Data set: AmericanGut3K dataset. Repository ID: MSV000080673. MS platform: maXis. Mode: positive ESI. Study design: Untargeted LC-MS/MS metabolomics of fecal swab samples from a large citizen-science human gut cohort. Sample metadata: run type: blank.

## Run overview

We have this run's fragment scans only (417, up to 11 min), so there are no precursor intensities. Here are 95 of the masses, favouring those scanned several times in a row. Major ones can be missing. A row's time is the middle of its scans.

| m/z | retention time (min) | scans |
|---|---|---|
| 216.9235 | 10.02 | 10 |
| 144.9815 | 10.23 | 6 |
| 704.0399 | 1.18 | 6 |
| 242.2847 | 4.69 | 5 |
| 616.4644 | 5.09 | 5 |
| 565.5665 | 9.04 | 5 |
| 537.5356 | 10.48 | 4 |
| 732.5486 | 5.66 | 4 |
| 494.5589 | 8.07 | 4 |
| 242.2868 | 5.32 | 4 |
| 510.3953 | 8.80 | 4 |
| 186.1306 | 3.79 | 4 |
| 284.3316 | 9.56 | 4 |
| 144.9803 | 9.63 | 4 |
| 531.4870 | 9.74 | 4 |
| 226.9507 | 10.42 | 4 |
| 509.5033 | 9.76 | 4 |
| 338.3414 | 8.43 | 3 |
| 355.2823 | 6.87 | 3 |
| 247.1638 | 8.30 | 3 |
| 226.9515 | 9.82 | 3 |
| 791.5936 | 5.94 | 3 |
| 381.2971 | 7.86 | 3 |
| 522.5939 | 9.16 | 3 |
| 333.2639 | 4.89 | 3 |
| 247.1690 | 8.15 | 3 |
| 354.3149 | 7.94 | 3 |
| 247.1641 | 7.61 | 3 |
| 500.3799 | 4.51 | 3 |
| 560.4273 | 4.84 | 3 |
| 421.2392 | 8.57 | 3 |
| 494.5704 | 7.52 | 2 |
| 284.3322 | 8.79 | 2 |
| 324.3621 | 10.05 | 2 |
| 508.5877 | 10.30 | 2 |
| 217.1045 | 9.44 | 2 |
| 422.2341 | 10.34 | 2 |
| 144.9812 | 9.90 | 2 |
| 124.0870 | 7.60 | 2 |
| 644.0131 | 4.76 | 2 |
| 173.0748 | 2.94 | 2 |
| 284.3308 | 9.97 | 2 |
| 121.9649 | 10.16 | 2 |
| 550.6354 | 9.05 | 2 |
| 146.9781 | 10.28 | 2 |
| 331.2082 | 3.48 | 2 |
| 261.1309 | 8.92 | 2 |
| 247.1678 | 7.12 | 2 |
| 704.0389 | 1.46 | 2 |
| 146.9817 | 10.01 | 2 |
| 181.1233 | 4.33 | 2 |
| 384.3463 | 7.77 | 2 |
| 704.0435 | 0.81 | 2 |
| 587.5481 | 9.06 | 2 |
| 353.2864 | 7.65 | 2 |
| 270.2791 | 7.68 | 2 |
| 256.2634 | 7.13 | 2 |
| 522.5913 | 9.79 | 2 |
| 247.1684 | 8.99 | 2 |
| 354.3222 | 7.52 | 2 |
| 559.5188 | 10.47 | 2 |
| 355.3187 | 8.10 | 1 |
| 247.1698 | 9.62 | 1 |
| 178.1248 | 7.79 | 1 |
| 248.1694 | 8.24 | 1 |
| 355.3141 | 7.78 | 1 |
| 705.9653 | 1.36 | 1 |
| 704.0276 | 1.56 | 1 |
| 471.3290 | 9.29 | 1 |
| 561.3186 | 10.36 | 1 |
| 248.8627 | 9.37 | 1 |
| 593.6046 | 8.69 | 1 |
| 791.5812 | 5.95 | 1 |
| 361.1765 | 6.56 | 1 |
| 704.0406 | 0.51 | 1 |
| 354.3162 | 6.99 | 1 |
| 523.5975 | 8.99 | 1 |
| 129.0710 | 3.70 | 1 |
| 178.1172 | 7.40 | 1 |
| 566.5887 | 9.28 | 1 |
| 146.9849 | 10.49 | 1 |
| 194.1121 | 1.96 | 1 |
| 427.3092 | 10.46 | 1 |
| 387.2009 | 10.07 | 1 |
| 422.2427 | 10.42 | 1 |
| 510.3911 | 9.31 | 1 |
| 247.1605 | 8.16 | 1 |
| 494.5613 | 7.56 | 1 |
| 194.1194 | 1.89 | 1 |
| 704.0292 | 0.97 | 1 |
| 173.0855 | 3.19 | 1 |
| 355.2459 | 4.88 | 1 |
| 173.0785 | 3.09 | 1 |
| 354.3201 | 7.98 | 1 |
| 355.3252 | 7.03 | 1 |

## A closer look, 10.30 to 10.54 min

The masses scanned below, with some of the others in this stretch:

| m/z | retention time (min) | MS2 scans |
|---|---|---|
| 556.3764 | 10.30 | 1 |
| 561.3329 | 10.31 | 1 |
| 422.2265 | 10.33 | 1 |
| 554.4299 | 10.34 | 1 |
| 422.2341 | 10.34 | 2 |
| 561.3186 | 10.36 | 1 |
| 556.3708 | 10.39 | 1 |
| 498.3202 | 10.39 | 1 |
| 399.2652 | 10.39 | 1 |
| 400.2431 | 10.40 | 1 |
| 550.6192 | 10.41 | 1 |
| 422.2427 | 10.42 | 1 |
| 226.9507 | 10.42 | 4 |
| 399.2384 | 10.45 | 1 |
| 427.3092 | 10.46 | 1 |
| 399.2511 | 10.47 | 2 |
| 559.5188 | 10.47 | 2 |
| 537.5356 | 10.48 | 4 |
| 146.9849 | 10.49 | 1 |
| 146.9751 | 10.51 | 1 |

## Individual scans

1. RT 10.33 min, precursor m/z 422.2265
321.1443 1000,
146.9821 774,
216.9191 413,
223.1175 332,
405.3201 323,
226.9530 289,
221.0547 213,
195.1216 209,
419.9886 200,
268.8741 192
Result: Unassigned.

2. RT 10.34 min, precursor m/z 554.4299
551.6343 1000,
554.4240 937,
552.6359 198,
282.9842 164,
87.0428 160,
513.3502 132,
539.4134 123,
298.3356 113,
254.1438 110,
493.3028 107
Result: Unassigned.

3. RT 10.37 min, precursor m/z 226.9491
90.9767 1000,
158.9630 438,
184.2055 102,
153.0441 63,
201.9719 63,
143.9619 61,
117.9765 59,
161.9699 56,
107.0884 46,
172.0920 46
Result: Reads as salt cluster ion. This scan alone may not settle the call. (p = 0.68)

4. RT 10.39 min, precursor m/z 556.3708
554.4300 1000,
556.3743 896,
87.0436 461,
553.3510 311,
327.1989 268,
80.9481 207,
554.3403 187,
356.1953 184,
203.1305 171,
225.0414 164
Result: Low-mass fragments fit 87.0436 C4H7O2+.

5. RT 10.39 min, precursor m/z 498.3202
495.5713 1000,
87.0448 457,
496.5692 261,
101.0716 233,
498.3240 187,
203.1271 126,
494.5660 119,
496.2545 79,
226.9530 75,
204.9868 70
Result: Tentative composition C23H49NO8P+. The call may need more than this one scan. Some main peaks are unassigned, so the spectrum may be mixed.

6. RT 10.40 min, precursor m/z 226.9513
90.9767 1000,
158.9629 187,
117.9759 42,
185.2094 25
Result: Reads as salt cluster ion. This scan alone may not settle the call. (p = 0.95)

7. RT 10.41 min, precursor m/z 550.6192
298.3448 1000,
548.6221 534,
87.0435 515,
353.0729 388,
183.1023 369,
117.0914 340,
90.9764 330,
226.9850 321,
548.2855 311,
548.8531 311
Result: Low-mass fragments fit 117.0914 C6H13O2+, 87.0435 C4H7O2+.

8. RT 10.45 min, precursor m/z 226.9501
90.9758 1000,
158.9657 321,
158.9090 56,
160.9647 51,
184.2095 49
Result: Reads as salt cluster ion. This scan alone may not settle the call. (p = 0.85)

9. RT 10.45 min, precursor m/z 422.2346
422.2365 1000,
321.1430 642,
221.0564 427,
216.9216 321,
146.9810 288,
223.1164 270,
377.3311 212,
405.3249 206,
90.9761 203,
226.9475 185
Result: Tentative composition C18H39NaO7P+. What was isolated is the M+1 isotope of that ion.

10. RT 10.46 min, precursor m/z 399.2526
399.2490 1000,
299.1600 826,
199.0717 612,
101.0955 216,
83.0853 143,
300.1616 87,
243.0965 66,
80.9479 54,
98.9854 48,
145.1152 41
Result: [M+H]+ of C18H39O7P, probably Tri(butoxyethyl)phosphate, CCCCOCCOP(=O)(OCCOCCCC)OCCOCCCC. This scan alone may not settle the call. (p = 0.84).
Candidates for C18H39O7P [M+H]+, with the chance of each: Tri(butoxyethyl)phosphate, CCCCOCCOP(=O)(OCCOCCCC)OCCOCCCC, p=84% | tris[2-(2-methylpropoxy)ethyl] phosphate, CC(C)COCCOP(=O)(OCCOCC(C)C)OCCOCC(C)C, p=3% | not listed, p=13%
Peaks: 399.2490 = C18H40O7P+ precursor | 299.1600 = C12H28O6P+ | 199.0717 = C6H16O5P+ | 101.0955 = C6H13O+ | 83.0853 = C6H11+

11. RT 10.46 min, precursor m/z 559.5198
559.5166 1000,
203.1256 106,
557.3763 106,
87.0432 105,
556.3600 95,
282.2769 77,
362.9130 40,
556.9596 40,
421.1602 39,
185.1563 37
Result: Tentative composition C34H68N2NaO2+. This ion alone may not settle the call.

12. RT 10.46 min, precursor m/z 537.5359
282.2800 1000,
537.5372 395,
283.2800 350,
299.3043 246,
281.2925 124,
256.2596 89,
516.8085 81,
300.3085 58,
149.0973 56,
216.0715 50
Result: Tentatively N-[2-(hexadecanoylamino)ethyl]hexadecanamide, CCCCCCCCCCCCCCCC(=O)NCCNC(=O)CCCCCCCCCCCCCCC or a related isomer (C34H68N2O2, [M+H]+). This scan alone may not settle the call. (p = 0.59).
Peaks: 537.5372 = C34H69N2O2+ precursor | 299.3043 = C18H39N2O+ | 282.2800 = C18H36NO+

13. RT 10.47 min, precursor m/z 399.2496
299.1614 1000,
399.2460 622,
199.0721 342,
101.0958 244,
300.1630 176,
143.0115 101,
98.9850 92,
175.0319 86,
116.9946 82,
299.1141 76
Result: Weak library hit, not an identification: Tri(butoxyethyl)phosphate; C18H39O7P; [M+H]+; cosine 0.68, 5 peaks.

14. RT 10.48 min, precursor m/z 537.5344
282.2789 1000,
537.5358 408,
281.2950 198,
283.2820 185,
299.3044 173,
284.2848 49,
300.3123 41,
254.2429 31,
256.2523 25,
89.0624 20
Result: Likely formula C34H68N2O2 ([M+H]+, ion C34H69N2O2+). This scan alone may not settle the call. (p = 0.93).
Candidates for C34H68N2O2 [M+H]+, with the chance of each: N-[2-(hexadecanoylamino)ethyl]hexadecanamide, CCCCCCCCCCCCCCCC(=O)NCCNC(=O)CCCCCCCCCCCCCCC, p=45% | not listed, p=55%
Peaks: 537.5358 = C34H69N2O2+ precursor | 299.3044 = C18H39N2O+ | 282.2789 = C18H36NO+ | 281.2950 = C18H37N2+

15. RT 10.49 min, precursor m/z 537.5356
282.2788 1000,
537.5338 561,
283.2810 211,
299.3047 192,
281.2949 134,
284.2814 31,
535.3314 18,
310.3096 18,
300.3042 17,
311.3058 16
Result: Tentatively N-[2-(hexadecanoylamino)ethyl]hexadecanamide, CCCCCCCCCCCCCCCC(=O)NCCNC(=O)CCCCCCCCCCCCCCC or a related isomer (C34H68N2O2, [M+H]+). (p = 0.68).
Peaks: 537.5338 = C34H69N2O2+ precursor | 299.3047 = C18H39N2O+ | 282.2788 = C18H36NO+ | 281.2949 = C18H37N2+

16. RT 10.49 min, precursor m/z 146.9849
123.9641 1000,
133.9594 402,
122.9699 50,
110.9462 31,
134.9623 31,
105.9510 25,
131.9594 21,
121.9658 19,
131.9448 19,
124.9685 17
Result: Reads as inorganic or metal-containing ion. (p = 0.80)

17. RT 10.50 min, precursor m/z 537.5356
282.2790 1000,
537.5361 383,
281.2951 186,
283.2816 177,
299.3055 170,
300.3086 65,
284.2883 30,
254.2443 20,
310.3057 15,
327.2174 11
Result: Tentatively N-[2-(hexadecanoylamino)ethyl]hexadecanamide, CCCCCCCCCCCCCCCC(=O)NCCNC(=O)CCCCCCCCCCCCCCC or a related isomer (C34H68N2O2, [M+H]+). (p = 0.68). Class: Fatty Acyls.
Peaks: 537.5361 = C34H69N2O2+ precursor | 299.3055 = C18H39N2O+ | 282.2790 = C18H36NO+ | 281.2951 = C18H37N2+

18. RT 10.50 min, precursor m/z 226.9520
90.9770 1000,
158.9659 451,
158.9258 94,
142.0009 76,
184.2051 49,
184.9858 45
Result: Reads as salt cluster ion. (p = 0.97)

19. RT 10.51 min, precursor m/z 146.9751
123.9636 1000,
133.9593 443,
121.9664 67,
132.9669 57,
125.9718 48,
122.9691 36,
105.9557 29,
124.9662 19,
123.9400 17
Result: Reads as inorganic or metal-containing ion. (p = 0.80)

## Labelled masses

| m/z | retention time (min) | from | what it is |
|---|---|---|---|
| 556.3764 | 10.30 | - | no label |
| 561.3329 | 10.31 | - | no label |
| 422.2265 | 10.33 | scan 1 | no label |
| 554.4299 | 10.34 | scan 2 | no label |
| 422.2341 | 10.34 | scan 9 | perhaps an isotope peak of C18H39NaO7P+ |
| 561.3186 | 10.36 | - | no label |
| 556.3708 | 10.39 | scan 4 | no label |
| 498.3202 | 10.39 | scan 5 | tentatively C23H49NO8P+ (the spectrum may be mixed) |
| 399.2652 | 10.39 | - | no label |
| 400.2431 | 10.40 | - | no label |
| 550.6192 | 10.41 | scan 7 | no label |
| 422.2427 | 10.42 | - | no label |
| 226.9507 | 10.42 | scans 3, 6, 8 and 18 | probably a salt cluster ion |
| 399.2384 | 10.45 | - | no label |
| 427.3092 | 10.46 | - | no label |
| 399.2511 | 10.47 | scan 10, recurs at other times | likely Tri(butoxyethyl)phosphate, C18H39O7P [M+H]+, usually a lab contaminant (perhaps background, or a peak's tail) |
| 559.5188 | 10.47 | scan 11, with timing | probably [M+Na]+ of the molecule that gives 537.5356 (tentatively N-[2-(hexadecanoylamino)ethyl]hexadecanamide or an isomer), usually a lab contaminant |
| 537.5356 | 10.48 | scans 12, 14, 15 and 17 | tentatively N-[2-(hexadecanoylamino)ethyl]hexadecanamide or an isomer, C34H68N2O2 [M+H]+, usually a lab contaminant |
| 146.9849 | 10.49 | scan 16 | probably an inorganic or metal-containing ion |
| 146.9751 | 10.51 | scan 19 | probably an inorganic or metal-containing ion |

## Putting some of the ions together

- At 10.48 min, 2 masses probably come from one molecule, tentatively N-[2-(hexadecanoylamino)ethyl]hexadecanamide or an isomer (C34H68N2O2), usually a lab contaminant: 537.5356 [M+H]+ and 559.5188 [M+Na]+.